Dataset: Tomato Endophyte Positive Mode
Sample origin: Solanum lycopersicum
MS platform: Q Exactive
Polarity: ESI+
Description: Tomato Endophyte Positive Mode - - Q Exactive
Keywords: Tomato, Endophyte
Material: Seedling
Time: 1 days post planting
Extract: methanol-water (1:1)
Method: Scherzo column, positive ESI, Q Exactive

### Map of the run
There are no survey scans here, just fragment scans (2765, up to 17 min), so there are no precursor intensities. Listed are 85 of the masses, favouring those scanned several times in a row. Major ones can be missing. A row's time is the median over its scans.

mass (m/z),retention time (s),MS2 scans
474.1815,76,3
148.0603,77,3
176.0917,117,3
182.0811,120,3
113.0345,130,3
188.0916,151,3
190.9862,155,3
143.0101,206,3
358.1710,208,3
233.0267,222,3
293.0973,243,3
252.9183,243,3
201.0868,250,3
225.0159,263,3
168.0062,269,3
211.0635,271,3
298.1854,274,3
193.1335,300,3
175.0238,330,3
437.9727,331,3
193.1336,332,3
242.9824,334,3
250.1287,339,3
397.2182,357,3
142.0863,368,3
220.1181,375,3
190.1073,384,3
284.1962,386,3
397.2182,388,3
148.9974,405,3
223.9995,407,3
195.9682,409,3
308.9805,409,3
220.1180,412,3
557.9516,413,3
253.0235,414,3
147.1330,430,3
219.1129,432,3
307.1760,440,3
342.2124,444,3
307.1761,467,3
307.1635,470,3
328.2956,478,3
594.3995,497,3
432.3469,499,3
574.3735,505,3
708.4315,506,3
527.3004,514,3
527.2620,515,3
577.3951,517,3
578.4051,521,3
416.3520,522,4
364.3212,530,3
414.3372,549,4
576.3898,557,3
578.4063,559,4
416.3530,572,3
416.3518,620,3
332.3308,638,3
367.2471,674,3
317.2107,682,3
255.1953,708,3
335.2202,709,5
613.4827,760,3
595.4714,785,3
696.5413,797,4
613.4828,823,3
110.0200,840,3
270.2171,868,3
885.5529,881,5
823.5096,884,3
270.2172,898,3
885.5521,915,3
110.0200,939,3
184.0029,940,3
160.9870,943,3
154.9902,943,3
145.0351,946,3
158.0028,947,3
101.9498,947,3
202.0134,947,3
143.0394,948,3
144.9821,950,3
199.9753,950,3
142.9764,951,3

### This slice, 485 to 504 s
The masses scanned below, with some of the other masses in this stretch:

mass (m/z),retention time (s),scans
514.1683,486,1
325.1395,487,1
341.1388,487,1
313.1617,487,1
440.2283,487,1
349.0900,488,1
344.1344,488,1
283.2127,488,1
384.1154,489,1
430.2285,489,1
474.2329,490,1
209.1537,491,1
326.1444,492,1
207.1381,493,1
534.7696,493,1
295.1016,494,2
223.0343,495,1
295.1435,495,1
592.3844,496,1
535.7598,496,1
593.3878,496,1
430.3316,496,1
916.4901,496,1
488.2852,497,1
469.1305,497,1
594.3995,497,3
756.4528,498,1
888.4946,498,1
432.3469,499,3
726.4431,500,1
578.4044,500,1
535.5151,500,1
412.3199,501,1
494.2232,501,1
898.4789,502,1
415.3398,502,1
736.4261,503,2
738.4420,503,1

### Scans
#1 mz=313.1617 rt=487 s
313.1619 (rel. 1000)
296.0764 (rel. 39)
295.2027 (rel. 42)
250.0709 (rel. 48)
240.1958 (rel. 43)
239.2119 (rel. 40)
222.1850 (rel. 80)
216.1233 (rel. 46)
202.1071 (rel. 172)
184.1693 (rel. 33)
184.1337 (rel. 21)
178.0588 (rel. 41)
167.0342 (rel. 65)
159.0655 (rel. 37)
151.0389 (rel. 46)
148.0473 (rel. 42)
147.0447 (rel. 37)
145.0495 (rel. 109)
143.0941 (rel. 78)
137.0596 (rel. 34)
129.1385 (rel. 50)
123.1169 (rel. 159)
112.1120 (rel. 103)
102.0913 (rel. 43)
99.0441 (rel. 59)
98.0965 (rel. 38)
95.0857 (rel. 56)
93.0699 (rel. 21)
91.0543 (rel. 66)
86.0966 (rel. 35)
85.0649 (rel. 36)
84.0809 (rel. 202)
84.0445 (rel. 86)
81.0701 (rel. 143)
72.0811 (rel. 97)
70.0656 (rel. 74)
Fragments with one fitting formula: 123.1169 C9H15+, 112.1120 C7H14N+, 84.0809 C5H10N+, 81.0701 C6H9+, 72.0811 C4H10N+. Possible markers: 84.0809 (lysine or pipecolate immonium). Tentative formulas, best first: C12H21N6O4+ 0.22.

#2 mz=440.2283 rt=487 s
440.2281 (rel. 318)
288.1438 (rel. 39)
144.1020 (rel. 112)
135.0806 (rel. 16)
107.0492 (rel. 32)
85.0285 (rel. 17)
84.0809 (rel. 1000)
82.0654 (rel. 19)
Fragments with one fitting formula: 144.1020 C7H14NO2+, 84.0809 C5H10N+. Possible markers: 84.0809 (lysine or pipecolate immonium). Tentative formulas, best first: C22H34NO8+ 0.79; C23H38NO3S2+ 0.17.

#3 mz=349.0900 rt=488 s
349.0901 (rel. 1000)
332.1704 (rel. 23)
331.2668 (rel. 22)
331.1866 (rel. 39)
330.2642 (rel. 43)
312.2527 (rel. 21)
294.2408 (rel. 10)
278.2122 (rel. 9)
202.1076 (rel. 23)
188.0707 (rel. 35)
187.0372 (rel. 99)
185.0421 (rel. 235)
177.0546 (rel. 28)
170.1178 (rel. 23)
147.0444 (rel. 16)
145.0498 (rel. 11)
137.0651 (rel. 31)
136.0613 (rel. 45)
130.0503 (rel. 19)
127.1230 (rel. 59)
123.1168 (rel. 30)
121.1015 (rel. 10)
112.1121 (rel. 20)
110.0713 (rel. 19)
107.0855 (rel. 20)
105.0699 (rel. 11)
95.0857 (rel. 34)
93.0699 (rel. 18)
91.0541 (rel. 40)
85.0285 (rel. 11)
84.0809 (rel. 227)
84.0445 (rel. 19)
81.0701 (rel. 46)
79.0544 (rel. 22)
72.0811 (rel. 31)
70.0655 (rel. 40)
Losses from the precursor: C6H10O5 to 187.0372. Fragments with one fitting formula: 127.1230 C7H15N2+, 91.0541 C7H7+, 84.0809 C5H10N+, 81.0701 C6H9+, 70.0655 C4H8N+. Possible markers: 91.0541 (benzyl or tropylium), 84.0809 (lysine or pipecolate immonium), 70.0655 (proline immonium).

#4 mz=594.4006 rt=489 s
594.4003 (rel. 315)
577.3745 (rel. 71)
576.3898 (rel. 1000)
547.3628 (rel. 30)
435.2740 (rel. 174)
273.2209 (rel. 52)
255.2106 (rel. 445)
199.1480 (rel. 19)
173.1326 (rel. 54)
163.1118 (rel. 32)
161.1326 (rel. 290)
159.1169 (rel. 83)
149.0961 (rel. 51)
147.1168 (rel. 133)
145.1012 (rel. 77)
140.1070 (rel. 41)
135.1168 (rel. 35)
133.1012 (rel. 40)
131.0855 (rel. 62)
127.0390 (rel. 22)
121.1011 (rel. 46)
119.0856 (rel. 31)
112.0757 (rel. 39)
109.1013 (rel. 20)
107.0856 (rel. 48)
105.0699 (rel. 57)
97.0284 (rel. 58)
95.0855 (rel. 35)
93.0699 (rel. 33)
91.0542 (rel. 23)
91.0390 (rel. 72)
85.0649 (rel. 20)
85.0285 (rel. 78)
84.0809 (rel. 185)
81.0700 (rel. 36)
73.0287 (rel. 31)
Ion C33H56NO8+, likely [M+H]+ of C33H55NO8; structure open. Confidence 0.97. Class: Steroids and steroid derivatives.
Ranked candidates for C33H55NO8 [M+H]+:
12% CC1CNC2(OC3CC4C5CCC6CC(OC7OC(CO)C(O)C(O)C7O)CCC6(C)C5CCC4(C)C3C2C)C(O)C1 (in silico)
88% none of these

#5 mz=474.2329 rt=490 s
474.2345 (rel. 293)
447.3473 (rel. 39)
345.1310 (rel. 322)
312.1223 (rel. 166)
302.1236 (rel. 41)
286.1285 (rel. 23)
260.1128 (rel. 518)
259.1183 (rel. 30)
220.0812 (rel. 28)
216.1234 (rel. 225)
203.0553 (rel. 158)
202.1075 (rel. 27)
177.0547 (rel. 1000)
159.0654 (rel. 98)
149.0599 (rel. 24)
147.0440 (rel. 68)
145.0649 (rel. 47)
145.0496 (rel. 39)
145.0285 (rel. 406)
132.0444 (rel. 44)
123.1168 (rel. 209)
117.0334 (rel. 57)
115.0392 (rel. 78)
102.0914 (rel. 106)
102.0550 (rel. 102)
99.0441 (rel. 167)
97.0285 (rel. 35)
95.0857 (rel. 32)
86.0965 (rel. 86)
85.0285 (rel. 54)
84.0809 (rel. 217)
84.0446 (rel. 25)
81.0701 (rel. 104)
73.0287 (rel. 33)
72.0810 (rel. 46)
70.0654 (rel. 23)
Ion formula probably C22H36NO10+. This spectrum alone may not be enough to confirm it. Confidence 0.53.

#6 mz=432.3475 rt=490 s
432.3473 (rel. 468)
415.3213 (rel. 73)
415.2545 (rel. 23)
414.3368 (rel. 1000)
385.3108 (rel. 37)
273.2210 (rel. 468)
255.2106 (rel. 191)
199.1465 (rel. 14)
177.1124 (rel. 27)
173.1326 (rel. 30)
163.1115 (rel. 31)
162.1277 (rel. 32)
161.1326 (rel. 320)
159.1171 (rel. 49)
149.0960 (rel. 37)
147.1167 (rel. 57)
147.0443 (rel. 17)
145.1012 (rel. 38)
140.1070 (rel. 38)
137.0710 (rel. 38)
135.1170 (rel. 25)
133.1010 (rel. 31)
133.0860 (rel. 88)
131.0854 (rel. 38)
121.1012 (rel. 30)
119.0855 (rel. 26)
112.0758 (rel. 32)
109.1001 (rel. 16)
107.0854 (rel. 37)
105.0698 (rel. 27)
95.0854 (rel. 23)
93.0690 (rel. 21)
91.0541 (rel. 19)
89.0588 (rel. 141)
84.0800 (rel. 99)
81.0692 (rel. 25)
Ion C27H46NO3+, likely [M+H]+ of C27H45NO3; structure open. Confidence 0.97. Class: Steroids and steroid derivatives.
Ranked candidates for C27H45NO3 [M+H]+:
10% CC1CNC2(OC3CC4C5CCC6CC(O)CCC6(C)C5CCC4(C)C3C2C)C(O)C1
90% none of these

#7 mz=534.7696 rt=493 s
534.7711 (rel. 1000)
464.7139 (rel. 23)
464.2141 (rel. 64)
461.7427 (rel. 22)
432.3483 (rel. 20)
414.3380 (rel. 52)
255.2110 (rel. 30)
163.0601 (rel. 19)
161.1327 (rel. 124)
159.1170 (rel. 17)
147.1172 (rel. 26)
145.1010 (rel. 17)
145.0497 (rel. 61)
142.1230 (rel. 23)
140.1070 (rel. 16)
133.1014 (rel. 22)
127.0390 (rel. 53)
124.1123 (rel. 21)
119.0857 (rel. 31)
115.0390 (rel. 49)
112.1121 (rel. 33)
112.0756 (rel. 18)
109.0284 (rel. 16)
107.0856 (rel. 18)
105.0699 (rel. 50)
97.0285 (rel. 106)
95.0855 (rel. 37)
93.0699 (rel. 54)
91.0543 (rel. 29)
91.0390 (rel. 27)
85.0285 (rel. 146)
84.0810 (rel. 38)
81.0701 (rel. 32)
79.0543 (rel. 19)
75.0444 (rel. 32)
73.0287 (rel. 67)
Fragments with one fitting formula: 161.1327 C12H17+, 145.0497 C6H9O4+, 97.0285 C5H5O2+, 85.0285 C4H5O2+, 73.0287 C3H5O2+.

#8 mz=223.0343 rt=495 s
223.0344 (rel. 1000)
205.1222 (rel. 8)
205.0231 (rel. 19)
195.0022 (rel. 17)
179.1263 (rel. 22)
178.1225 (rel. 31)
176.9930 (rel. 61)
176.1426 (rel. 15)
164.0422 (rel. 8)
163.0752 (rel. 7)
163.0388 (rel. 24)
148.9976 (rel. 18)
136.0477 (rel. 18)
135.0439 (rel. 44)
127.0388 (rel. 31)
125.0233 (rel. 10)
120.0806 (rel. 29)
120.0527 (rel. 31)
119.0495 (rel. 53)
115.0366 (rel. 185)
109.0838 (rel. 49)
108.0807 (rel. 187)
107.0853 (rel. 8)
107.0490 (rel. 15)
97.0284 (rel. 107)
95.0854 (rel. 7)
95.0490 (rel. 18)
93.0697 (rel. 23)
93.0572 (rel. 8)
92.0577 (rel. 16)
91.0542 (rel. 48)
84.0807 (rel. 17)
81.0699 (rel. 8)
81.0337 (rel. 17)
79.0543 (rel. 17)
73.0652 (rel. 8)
Losses from the precursor: H2O to 205.0231, C2H6O to 176.9930. Fragments with one fitting formula: 127.0388 C6H7O3+, 125.0233 C6H5O3+, 97.0284 C5H5O2+, 81.0337 C5H5O+.

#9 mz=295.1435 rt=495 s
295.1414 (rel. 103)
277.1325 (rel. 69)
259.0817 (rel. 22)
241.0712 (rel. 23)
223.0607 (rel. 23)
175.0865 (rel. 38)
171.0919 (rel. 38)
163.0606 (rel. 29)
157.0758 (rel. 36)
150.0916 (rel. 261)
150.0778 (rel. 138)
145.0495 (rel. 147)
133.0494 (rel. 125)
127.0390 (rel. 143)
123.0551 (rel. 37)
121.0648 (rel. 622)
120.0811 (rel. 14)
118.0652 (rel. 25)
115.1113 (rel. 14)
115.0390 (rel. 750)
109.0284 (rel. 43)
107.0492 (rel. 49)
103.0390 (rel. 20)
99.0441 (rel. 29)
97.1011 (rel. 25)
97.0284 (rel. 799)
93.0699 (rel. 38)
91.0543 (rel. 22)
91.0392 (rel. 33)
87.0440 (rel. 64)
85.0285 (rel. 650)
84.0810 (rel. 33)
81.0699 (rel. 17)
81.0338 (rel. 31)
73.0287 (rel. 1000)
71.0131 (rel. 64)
Fragments with one fitting formula: 121.0648 C8H9O+, 115.0390 C5H7O3+, 97.0284 C5H5O2+, 85.0285 C4H5O2+, 73.0287 C3H5O2+.

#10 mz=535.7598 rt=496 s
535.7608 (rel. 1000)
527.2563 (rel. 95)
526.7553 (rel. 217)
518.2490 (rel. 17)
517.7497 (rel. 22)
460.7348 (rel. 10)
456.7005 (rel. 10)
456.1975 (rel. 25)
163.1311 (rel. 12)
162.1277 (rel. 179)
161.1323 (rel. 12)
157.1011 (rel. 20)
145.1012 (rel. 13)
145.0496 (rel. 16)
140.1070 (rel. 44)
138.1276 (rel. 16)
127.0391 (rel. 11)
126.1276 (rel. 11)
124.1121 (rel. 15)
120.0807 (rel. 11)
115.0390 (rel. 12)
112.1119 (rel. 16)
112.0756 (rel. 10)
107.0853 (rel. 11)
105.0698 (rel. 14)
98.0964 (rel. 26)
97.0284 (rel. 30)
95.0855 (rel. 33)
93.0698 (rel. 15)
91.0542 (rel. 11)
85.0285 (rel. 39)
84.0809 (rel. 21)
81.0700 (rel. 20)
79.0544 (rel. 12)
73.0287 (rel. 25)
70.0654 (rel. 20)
Losses from the precursor: H2O to 517.7497. Fragments with one fitting formula: 162.1277 C11H16N+, 140.1070 C8H14NO+, 97.0284 C5H5O2+, 95.0855 C7H11+, 85.0285 C4H5O2+.

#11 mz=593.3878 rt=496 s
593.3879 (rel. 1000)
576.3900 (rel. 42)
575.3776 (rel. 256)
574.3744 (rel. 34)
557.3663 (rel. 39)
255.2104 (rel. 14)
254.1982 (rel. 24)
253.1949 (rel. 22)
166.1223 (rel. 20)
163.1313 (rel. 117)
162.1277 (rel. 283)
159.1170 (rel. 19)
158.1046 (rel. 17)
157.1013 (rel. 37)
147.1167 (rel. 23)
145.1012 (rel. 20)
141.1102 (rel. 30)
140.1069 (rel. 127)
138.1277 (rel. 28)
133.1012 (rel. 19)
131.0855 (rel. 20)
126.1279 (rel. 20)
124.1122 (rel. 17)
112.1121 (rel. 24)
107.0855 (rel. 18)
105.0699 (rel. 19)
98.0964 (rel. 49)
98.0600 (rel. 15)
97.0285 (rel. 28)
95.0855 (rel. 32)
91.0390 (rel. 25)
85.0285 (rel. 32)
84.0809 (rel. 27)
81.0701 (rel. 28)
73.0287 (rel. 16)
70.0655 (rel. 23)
Losses from the precursor: H2O to 575.3776, 2 H2O to 557.3663. Ion C33H54NO8+, likely [M+H]+ of C33H53NO8; structure open. What was isolated is the M+1 isotope of that ion. Confidence 0.79.

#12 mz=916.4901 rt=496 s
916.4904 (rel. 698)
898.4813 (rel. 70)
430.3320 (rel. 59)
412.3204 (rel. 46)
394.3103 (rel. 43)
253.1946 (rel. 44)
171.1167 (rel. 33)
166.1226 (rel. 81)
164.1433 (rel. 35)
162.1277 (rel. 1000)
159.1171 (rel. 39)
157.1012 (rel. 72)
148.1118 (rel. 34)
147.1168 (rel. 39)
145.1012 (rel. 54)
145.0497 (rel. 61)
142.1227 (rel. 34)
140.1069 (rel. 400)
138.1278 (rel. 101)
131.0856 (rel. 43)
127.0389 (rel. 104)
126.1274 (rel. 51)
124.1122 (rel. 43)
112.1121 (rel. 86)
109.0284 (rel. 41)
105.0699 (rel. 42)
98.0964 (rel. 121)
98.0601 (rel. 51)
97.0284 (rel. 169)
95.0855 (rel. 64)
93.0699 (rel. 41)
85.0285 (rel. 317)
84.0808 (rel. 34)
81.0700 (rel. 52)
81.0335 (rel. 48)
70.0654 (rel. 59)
Ion C45H74NO18+, likely [M+H]+ of C45H73NO18; structure open. Confidence 0.78. Class: Steroids and steroid derivatives.

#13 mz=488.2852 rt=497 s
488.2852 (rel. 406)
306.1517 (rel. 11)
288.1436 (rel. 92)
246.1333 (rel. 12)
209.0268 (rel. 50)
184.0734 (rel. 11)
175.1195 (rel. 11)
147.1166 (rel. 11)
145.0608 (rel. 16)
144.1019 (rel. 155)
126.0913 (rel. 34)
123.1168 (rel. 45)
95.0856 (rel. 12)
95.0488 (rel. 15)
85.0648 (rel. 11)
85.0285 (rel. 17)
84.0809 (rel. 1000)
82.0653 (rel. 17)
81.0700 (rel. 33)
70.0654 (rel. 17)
Fragments with one fitting formula: 144.1019 C7H14NO2+, 84.0809 C5H10N+. Possible markers: 84.0809 (lysine or pipecolate immonium). Tentative formulas, best first: C24H42NO9+ 0.79.

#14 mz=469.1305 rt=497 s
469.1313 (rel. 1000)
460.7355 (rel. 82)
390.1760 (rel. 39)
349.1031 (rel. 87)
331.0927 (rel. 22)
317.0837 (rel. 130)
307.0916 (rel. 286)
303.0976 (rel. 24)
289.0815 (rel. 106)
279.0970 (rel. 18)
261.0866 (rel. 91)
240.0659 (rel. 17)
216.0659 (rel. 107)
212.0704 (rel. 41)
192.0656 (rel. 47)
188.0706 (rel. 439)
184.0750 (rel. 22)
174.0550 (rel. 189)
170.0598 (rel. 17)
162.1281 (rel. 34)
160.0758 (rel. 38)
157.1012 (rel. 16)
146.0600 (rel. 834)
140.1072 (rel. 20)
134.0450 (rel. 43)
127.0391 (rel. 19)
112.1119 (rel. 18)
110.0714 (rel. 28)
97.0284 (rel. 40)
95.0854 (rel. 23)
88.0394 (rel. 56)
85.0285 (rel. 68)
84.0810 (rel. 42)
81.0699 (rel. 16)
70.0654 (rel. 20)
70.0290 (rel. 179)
Ion formula probably C19H26NaO12+. This ion alone may not settle the call. Some main peaks are unassigned, so the spectrum may be mixed.

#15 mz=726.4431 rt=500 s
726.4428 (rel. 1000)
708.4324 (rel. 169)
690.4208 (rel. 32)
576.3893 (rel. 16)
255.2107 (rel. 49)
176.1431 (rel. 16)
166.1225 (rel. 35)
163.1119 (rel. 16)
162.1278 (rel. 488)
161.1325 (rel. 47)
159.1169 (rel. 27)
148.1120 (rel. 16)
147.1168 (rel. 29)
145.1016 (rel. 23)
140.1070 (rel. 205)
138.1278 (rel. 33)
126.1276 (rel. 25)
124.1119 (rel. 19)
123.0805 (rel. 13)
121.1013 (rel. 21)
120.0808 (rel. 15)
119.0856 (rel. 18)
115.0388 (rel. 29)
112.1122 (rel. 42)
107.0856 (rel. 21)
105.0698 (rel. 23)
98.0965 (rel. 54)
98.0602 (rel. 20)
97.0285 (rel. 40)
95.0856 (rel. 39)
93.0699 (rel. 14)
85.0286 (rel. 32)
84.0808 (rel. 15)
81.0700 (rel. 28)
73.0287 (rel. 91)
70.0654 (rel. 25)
Losses from the precursor: H2O to 708.4324. Ion C38H64NO12+, likely [M+H]+ of C38H63NO12; structure open. Confidence 0.83. Class: Steroids and steroid derivatives.

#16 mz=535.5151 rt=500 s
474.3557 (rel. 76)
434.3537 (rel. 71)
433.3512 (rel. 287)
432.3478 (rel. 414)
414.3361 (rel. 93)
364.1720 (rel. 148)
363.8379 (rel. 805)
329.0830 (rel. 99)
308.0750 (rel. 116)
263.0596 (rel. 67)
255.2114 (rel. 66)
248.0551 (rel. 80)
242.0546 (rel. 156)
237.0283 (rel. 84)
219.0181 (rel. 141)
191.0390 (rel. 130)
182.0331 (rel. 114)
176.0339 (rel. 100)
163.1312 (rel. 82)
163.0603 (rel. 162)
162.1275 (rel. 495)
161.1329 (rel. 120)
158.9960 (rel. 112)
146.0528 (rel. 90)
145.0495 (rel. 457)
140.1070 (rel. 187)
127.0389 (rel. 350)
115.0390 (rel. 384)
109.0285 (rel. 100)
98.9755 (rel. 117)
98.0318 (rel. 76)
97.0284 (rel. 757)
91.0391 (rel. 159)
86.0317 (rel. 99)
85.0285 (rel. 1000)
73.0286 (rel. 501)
Fragments with one fitting formula: 162.1275 C11H16N+, 115.0390 C5H7O3+, 97.0284 C5H5O2+, 85.0285 C4H5O2+, 73.0286 C3H5O2+.

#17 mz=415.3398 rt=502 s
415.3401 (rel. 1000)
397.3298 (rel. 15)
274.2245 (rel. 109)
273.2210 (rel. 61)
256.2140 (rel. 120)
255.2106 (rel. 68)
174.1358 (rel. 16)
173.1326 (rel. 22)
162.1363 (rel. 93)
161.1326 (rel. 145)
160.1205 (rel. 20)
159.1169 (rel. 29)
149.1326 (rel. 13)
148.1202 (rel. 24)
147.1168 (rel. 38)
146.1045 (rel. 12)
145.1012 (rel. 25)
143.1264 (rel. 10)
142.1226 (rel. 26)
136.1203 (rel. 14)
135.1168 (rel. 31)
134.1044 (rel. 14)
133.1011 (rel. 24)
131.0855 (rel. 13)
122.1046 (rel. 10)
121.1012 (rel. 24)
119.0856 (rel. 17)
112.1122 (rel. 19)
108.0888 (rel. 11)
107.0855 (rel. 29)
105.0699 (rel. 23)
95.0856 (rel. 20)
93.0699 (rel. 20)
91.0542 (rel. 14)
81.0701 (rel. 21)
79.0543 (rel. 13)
Losses from the precursor: H2O to 397.3298. Ion C27H44NO2+, likely [M+H]+ of C27H43NO2; structure open. What was isolated is the M+1 isotope of that ion. Confidence 0.74.

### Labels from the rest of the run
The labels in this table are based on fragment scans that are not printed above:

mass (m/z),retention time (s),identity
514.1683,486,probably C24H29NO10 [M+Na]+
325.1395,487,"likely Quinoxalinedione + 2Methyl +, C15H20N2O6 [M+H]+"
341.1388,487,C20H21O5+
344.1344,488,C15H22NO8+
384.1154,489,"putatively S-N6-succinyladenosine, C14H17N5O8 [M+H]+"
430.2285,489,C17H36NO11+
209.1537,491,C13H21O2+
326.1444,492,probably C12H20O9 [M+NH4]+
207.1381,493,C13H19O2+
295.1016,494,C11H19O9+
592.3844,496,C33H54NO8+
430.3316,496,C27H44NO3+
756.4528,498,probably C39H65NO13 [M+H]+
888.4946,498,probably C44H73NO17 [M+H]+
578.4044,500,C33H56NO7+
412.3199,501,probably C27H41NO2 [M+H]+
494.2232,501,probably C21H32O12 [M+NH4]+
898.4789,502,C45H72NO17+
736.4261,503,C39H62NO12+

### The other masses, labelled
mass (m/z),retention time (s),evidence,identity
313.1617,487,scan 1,not assigned
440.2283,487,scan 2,not assigned
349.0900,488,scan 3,not assigned
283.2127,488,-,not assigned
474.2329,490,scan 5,tentatively C22H36NO10+
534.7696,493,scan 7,not assigned
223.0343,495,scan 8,not assigned
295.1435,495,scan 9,not assigned
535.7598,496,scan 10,not assigned
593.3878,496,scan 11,perhaps an isotope peak of C33H54NO8+
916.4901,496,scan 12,probably C45H73NO18 [M+H]+
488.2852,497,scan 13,not assigned
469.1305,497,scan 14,tentatively C19H26NaO12+ (the spectrum may be mixed)
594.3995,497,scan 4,probably C33H55NO8 [M+H]+
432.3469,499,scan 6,probably C27H45NO3 [M+H]+
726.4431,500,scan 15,probably C38H63NO12 [M+H]+
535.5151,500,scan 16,not assigned
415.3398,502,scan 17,perhaps an isotope peak of C27H44NO2+
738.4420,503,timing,probably [M+H-H2O]+ of the molecule that gives 756.4528 (C39H65NO13)

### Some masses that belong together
- At 498 s, 2 masses probably come from one molecule, C39H65NO13: 756.4528 [M+H]+ and 738.4420 [M+H-H2O]+.